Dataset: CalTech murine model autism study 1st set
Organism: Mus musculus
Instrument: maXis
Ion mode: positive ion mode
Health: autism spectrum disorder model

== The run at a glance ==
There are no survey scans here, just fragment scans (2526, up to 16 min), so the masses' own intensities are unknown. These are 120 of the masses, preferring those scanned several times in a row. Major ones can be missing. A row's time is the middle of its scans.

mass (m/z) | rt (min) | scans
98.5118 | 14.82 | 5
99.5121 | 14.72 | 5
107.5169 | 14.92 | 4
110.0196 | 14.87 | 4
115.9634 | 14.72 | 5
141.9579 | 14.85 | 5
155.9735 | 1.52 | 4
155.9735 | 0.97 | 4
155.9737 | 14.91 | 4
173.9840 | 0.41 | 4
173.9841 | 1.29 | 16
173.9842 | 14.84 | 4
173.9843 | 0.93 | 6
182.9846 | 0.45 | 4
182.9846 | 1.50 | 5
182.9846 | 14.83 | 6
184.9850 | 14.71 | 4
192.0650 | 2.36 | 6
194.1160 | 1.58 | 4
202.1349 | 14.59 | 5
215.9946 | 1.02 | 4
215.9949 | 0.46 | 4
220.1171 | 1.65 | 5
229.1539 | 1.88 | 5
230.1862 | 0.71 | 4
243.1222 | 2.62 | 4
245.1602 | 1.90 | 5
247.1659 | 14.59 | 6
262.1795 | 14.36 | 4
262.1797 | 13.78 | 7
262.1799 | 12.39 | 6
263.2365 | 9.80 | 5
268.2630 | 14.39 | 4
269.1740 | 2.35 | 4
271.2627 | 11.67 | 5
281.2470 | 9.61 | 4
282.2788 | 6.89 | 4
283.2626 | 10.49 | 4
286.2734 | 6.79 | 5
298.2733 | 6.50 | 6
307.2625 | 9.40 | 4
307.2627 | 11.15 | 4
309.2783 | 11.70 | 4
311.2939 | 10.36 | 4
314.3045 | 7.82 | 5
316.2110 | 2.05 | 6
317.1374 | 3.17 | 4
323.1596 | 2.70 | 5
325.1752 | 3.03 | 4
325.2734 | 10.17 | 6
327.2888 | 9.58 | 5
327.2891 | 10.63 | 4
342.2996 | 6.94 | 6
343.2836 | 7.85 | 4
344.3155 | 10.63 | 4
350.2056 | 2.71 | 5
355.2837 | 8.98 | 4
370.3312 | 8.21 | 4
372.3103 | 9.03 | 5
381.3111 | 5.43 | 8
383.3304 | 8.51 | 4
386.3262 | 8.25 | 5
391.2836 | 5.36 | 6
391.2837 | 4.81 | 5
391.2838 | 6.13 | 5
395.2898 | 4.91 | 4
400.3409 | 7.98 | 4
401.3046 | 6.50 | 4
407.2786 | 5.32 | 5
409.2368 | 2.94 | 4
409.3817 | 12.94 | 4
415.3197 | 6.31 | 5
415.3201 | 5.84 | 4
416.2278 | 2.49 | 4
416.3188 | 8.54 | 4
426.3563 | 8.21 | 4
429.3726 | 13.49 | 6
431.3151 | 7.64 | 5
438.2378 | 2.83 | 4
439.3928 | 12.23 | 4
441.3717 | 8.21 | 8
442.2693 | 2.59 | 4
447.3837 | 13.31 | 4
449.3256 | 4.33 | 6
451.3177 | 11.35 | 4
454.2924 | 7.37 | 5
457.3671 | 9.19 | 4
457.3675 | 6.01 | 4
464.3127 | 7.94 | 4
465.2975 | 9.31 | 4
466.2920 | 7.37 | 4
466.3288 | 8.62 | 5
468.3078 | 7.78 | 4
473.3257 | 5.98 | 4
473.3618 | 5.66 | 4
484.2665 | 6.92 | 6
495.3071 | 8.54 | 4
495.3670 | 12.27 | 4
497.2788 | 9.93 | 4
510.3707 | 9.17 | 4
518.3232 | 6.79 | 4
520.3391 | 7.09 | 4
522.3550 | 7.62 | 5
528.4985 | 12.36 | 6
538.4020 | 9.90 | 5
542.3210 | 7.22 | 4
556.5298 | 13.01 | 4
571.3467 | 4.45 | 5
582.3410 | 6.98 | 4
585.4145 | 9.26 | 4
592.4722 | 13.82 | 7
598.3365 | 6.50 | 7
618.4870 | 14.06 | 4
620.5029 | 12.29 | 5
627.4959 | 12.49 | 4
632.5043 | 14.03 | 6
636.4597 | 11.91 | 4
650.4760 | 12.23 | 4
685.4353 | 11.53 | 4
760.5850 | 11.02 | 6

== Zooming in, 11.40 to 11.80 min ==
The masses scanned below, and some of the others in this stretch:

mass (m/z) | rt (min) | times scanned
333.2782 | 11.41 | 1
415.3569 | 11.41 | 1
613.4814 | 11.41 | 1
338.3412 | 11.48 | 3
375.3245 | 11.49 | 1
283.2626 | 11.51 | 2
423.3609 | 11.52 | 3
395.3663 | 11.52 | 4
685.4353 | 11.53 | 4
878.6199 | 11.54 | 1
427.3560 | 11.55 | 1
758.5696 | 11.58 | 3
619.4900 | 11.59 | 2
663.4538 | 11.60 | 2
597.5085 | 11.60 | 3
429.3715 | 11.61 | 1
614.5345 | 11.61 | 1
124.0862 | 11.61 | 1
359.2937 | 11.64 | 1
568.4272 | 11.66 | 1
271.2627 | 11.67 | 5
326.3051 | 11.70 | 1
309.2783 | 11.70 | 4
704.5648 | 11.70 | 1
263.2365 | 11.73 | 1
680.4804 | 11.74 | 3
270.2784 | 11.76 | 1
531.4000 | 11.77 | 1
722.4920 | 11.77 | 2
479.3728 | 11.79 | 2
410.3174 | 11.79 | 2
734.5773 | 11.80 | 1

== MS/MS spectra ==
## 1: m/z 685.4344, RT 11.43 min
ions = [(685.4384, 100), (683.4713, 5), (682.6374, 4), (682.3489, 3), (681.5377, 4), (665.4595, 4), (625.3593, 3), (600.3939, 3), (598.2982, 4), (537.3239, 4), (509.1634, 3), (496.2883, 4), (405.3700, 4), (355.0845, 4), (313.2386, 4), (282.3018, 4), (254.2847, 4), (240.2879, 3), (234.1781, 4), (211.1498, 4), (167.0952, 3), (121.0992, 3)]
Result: Best ion formula, uncertain: C42H63NaO4P+. This ion alone may not settle the call.

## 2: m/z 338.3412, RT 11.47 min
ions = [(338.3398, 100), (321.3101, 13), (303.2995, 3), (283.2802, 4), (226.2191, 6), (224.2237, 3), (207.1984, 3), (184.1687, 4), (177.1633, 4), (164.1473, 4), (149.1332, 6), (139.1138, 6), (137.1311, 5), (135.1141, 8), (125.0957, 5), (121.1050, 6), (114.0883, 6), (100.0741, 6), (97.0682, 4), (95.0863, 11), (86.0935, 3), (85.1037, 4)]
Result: Ion formula C22H44NO+; adduct and structure open.

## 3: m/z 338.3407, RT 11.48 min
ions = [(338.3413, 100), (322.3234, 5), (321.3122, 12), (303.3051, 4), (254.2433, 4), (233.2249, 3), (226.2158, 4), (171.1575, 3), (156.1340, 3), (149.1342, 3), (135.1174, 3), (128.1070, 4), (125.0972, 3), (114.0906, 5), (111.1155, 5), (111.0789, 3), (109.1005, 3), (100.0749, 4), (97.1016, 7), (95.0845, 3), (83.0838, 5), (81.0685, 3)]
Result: Ion formula C22H44NO+; adduct and structure open. A better scan would help confirm this.

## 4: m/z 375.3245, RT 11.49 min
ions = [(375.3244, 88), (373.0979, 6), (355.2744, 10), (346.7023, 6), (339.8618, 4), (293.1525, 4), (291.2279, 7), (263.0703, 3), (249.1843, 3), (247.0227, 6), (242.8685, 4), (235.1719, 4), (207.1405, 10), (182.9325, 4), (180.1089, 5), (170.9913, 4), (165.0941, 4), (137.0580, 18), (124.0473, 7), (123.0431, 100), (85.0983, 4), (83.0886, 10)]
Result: Likely formula C25H42O2 ([M+H]+, ion C25H43O2+). A better scan would help confirm this. Confidence 0.78.
Peak formulas, by exact mass:
  123.0431: C7H7O2+
  375.3244: precursor
Possible structures for C25H42O2 [M+H]+ (probability):
  2-nonadecylcyclohexa-2,5-diene-1,4-dione, CCCCCCCCCCCCCCCCCCCC1=CC(=O)C=CC1=O 0.21
  2-nonadec-1-enylbenzene-1,3-diol, CCCCCCCCCCCCCCCCCC=Cc1c(O)cccc1O 0.14
  2-(4,8,12-trimethyltridecyl)-3,4-dihydro-2H-chromen-6-ol, CC(C)CCCC(C)CCCC(C)CCCC1CCc2cc(O)ccc2O1 0.03
  not listed 0.62

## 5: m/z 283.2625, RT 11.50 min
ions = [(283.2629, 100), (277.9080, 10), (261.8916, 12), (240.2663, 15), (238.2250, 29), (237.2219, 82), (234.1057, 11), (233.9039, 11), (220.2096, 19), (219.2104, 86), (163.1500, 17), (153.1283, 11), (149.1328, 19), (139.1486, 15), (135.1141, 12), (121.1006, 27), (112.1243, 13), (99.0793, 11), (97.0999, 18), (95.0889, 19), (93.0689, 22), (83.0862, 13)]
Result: Likely formula C18H34O2 ([M+H]+, ion C18H35O2+). Confidence 0.83. Likely class: Fatty Acyls.
Peak formulas, by exact mass:
  83.0862: C6H11+
  93.0689: C7H9+
  99.0793: C6H11O+ (loss of C12H24O)
  121.1006: C9H13+
  139.1486: C10H19+ (loss of C8H16O2)
  149.1328: C11H17+
  219.2104: C16H27+
  237.2219: C16H29O+ (loss of C2H6O)
  283.2629: precursor

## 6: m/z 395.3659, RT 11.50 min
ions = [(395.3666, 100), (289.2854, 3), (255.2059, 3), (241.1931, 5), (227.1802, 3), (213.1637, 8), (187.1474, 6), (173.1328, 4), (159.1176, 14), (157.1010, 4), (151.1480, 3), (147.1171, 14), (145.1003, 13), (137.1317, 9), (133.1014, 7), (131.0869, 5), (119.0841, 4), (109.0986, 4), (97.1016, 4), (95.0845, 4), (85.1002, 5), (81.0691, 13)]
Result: Best ion formula, uncertain: C29H47+. Confidence 0.88. Likely class: Steroids and steroid derivatives.
Peak formulas, by exact mass:
  81.0691: C6H9+
  85.1002: C6H13+
  95.0845: C7H11+
  97.1016: C7H13+
  133.1014: C10H13+
  137.1317: C10H17+
  145.1003: C11H13+
  147.1171: C11H15+
  151.1480: C11H19+
  157.1010: C12H13+
  173.1328: C13H17+
  187.1474: C14H19+
  213.1637: C16H21+ (loss of C13H26)
  395.3666: precursor
Possible structures (probability):
  Ikshusterol, CCC(CCC(C)C1CCC2C3C(O)C=C4CC(O)CCC4(C)C3CCC12C)C(C)C as [M+H-2H2O]+ 0.19
  Stigmast-4-ene-3,6-diol, CCC(CCC(C)C1CCC2C3CC(O)C4=CC(O)CCC4(C)C3CCC12C)C(C)C as [M+H-2H2O]+ 0.04
  CCC(CCC(C)C1CCC2C3C=CC4=CC=CCC4(C)C3CCC12C)C(C)C as [M+H]+ 0.04
  not listed 0.73

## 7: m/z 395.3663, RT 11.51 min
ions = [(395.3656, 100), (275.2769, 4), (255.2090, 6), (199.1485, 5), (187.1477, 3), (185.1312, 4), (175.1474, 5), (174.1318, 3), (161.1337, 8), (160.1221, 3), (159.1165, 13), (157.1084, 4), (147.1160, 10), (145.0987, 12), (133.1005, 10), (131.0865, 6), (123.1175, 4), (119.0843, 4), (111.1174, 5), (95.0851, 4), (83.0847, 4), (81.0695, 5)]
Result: Best ion formula, uncertain: C29H47+. Confidence 0.74. Likely class: Steroids and steroid derivatives.
Peak formulas, by exact mass:
  81.0695: C6H9+
  83.0847: C6H11+
  95.0851: C7H11+
  111.1174: C8H15+
  119.0843: C9H11+
  123.1175: C9H15+
  133.1005: C10H13+
  147.1160: C11H15+
  159.1165: C12H15+
  175.1474: C13H19+
  185.1312: C14H17+
  187.1477: C14H19+
  199.1485: C15H19+ (loss of C14H28)
  255.2090: C19H27+ (loss of C10H20)
  395.3656: precursor

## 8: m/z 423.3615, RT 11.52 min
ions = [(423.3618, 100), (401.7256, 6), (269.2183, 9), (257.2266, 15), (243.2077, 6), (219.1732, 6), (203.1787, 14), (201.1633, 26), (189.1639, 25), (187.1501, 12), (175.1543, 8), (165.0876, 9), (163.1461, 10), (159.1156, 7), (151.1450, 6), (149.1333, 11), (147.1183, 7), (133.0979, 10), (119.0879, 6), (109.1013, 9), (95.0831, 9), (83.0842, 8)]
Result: Ion formula C30H47O+; adduct and structure open.

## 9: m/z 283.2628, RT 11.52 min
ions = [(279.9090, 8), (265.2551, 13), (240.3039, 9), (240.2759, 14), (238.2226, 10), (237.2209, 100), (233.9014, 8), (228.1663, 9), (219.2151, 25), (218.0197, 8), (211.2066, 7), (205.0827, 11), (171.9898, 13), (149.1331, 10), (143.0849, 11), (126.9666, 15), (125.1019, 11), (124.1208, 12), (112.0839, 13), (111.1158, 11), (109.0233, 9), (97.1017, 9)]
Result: Ion formula C18H35O2+; adduct and structure open.

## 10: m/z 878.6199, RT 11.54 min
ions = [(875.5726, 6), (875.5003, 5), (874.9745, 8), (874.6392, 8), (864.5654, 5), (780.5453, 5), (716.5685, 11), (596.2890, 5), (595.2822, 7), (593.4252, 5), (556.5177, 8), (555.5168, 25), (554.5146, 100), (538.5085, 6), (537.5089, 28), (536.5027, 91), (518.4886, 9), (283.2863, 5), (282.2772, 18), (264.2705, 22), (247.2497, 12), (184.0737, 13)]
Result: A weak lead: Hex2Cer 34:1;O3, C46H87NO14, [M+H]+. Confidence 0.70.
Peak formulas, by exact mass:
  282.2772: C18H36NO+
  536.5027: C34H66NO3+
  554.5146: C34H68NO4+
  593.4252: C31H61O10+
  596.2890: C26H46NO14+
  716.5685: C40H78NO9+ (loss of C6H10O5)
  780.5453: C40H78NO13+ (loss of C6H10O)

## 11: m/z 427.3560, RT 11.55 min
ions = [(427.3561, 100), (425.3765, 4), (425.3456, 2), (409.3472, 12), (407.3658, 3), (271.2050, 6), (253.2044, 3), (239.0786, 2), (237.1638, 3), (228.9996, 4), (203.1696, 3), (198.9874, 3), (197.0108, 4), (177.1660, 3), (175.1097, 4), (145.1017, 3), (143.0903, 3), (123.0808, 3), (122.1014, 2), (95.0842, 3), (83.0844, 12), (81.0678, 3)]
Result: Ion formula C29H47O2+; adduct and structure open.

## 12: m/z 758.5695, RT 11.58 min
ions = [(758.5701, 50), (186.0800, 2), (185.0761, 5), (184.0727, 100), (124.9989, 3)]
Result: A weak lead: PC 34:2, C42H80NO8P, [M+H]+. Confidence 0.54.
Peak formulas, by exact mass:
  184.0727: C5H15NO4P+
  758.5701: precursor

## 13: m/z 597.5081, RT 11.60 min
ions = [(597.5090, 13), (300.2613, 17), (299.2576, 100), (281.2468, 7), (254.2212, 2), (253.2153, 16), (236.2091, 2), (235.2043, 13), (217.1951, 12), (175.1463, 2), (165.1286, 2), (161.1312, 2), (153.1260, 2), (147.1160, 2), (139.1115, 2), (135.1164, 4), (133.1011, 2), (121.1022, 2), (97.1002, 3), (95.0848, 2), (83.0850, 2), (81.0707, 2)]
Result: Best ion formula, uncertain: C36H69O6+. Confidence 0.81.
Peak formulas, by exact mass:
  135.1164: C10H15+
  217.1951: C16H25+
  235.2043: C16H27O+
  253.2153: C16H29O2+
  281.2468: C18H33O2+
  299.2576: C18H35O3+
  597.5090: precursor

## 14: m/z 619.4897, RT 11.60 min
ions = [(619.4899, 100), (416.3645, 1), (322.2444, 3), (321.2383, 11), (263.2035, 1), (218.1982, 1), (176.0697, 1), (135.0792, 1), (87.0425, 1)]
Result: Best ion formula, uncertain: C36H68NaO6+. Confidence 0.82.
Peak formulas, by exact mass:
  135.0792: C9H11O+
  321.2383: C18H34NaO3+
  619.4899: precursor

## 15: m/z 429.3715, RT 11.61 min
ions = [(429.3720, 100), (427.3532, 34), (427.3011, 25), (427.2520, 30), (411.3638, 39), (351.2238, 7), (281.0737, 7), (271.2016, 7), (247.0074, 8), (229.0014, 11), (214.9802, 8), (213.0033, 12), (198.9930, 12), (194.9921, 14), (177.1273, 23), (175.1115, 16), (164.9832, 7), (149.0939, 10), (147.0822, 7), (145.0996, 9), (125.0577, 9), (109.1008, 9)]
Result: Best ion formula, uncertain: C29H49O2+.

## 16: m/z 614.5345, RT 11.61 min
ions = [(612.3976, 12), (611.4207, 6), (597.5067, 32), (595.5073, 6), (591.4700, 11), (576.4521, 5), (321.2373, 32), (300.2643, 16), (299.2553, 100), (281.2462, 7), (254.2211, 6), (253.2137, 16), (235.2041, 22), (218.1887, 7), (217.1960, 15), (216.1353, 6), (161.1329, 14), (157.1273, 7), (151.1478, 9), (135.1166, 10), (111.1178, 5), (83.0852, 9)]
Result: Best ion formula, uncertain: C36H72NO6+. This ion alone may not settle the call.

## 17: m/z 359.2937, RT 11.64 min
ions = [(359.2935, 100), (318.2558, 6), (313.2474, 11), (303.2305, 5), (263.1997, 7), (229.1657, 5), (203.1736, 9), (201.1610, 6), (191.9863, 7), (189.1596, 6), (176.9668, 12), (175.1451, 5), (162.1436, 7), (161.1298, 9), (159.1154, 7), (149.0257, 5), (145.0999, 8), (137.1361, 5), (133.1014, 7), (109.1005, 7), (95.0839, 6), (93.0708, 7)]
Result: Ion formula C24H39O2+; adduct and structure open.

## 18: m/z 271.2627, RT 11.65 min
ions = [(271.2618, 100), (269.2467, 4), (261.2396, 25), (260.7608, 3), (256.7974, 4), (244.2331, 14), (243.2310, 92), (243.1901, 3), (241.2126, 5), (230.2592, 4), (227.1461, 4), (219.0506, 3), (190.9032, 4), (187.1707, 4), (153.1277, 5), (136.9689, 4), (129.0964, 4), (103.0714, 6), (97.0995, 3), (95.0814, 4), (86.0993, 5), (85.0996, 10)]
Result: Likely formula C17H34O2 ([M+H]+, ion C17H35O2+). A better scan would help confirm this. Confidence 0.87.
Peak formulas, by exact mass:
  243.2310: C15H31O2+ (loss of C2H4)
  271.2618: precursor
Possible structures for C17H34O2 [M+H]+ (probability):
  Ethyl pentadecanoate, CCCCCCCCCCCCCCC(=O)OCC 0.36
  not listed 0.64

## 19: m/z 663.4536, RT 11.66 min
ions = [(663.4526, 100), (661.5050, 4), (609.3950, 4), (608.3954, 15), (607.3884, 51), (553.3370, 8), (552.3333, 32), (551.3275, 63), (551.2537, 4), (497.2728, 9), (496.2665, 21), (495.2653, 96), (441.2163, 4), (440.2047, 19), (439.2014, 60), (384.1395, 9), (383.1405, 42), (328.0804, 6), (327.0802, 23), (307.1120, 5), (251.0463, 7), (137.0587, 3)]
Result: Level 2: Tris(2,4-di-tert-butylphenyl)phosphate | C42H63O4P | [M+H]+ | CC(C)(C)c1ccc(OP(=O)(Oc2ccc(C(C)(C)C)cc2C(C)(C)C)Oc2ccc(C(C)(C)C)cc2C(C)(C)C)c(C(C)(C)C)c1. Class: Organic phosphoric acids and derivatives.
Peak formulas, by exact mass:
  383.1405: C22H24O4P+
  439.2014: C26H32O4P+
  495.2653: C30H40O4P+ (loss of C12H24)
  551.3275: C34H48O4P+ (loss of C8H16)
  552.3333: C34H49O4P+•
  607.3884: C38H56O4P+ (loss of C4H8)
  608.3954: C38H57O4P+•
  663.4526: precursor

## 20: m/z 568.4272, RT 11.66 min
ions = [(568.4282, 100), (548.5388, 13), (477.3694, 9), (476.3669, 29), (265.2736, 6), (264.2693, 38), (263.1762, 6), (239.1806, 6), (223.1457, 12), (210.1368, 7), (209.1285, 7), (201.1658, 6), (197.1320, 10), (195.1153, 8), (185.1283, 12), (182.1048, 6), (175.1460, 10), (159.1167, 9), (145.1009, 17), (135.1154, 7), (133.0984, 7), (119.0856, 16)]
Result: By mass alone: 159.1167 C12H15+, 145.1009 C11H13+, 119.0856 C9H11+.

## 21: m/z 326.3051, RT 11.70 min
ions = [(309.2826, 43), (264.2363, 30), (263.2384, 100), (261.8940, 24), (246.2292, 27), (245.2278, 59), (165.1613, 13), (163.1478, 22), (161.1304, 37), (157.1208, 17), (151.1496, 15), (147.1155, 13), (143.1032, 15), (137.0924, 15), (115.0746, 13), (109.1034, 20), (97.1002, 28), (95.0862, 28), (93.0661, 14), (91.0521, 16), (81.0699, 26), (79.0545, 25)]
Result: Ion formula C20H40NO2+; adduct and structure open.

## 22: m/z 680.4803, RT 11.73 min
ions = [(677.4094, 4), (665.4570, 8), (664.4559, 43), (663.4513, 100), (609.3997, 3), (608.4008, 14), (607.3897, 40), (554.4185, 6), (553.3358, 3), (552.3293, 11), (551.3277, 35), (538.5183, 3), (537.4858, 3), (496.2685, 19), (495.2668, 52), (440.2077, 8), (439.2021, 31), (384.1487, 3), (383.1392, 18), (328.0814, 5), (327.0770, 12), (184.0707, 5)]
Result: [M+NH4]+ of C42H63O4P; best candidate, uncertain: Tris(2,4-di-tert-butylphenyl)phosphate, CC(C)(C)c1ccc(OP(=O)(Oc2ccc(C(C)(C)C)cc2C(C)(C)C)Oc2ccc(C(C)(C)C)cc2C(C)(C)C)c(C(C)(C)C)c1. Confidence 0.65. Likely class: Organic phosphoric acids and derivatives.
Peak formulas, by exact mass:
  327.0770: C18H16O4P+
  383.1392: C22H24O4P+
  439.2021: C26H32O4P+
  495.2668: C30H40O4P+ (loss of C12H27N)
  551.3277: C34H48O4P+ (loss of C8H19N)
  607.3897: C38H56O4P+ (loss of C4H11N)
  608.4008: C38H57O4P+•
  663.4513: C42H64O4P+ (loss of NH3)
Possible structures for C42H63O4P [M+NH4]+ (probability):
  Tris(2,4-di-tert-butylphenyl)phosphate, CC(C)(C)c1ccc(OP(=O)(Oc2ccc(C(C)(C)C)cc2C(C)(C)C)Oc2ccc(C(C)(C)C)cc2C(C)(C)C)c(C(C)(C)C)c1 0.65
  not listed 0.35

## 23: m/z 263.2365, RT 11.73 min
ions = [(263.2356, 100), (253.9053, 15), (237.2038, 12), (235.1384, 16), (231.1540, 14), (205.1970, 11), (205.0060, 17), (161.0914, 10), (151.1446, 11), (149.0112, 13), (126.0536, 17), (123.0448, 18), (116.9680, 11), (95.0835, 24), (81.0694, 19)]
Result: Best ion formula, uncertain: C18H31O+. A better scan would help confirm this.

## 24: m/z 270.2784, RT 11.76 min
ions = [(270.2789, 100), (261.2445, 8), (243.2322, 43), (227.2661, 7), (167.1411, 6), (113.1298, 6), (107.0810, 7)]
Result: Best ion formula, uncertain: C17H36NO+. A better scan would help confirm this.

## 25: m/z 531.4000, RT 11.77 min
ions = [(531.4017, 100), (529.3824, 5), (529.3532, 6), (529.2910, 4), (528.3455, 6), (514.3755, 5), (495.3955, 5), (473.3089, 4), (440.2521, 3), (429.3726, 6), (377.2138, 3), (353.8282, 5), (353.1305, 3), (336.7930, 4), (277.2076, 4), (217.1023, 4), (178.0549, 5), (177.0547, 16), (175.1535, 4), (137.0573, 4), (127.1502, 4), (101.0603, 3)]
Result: Best ion formula, uncertain: C31H56NaO5+. This ion alone may not settle the call.

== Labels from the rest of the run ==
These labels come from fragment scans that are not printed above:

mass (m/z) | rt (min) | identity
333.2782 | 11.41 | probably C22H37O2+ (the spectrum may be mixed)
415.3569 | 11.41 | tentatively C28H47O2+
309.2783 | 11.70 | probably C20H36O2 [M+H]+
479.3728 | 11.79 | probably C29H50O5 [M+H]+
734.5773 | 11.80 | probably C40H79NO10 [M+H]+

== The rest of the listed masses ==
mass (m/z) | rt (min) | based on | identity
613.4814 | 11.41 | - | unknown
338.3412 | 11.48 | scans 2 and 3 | probably C22H44NO+
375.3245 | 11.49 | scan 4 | probably C25H42O2 [M+H]+
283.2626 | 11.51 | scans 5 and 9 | probably C18H34O2 [M+H]+
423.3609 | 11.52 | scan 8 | probably C30H47O+
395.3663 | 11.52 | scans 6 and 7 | tentatively C29H47+
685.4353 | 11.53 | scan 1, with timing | probably [M+Na]+ of the molecule that gives 663.4538 (putatively Tris(2,4-di-tert-butylphenyl)phosphate), usually a lab contaminant
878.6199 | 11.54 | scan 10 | tentatively Hex2Cer 34:1;O3, C46H87NO14 [M+H]+
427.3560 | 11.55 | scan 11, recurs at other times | probably C29H47O2+ (perhaps background, or a peak's tail)
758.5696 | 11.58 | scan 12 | tentatively PC 34:2, C42H80NO8P [M+H]+
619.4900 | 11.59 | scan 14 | tentatively C36H68NaO6+
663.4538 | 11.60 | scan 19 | putatively Tris(2,4-di-tert-butylphenyl)phosphate, C42H63O4P [M+H]+, usually a lab contaminant
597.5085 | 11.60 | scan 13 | tentatively C36H69O6+
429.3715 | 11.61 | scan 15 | tentatively C29H49O2+
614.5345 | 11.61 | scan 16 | tentatively C36H72NO6+
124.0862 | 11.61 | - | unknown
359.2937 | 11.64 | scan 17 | probably C24H39O2+
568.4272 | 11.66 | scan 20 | unknown
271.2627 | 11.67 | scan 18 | probably C17H34O2 [M+H]+
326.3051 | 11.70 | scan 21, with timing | probably [M+NH4]+ of the molecule that gives 309.2783 (C20H36O2)
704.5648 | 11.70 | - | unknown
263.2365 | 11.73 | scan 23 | tentatively C18H31O+
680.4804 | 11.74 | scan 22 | tentatively Tris(2,4-di-tert-butylphenyl)phosphate, C42H63O4P [M+NH4]+, usually a lab contaminant
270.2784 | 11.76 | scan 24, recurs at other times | tentatively C17H36NO+ (perhaps background, or a peak's tail)
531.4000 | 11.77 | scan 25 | tentatively C31H56NaO5+
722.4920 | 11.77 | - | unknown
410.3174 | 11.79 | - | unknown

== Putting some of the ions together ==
- At 11.60 min, 2 masses probably come from one molecule, putatively Tris(2,4-di-tert-butylphenyl)phosphate (C42H63O4P), usually a lab contaminant: 663.4538 [M+H]+ and 685.4353 [M+Na]+.
- At 11.70 min, 2 masses probably come from one molecule, C20H36O2: 309.2783 [M+H]+ and 326.3051 [M+NH4]+.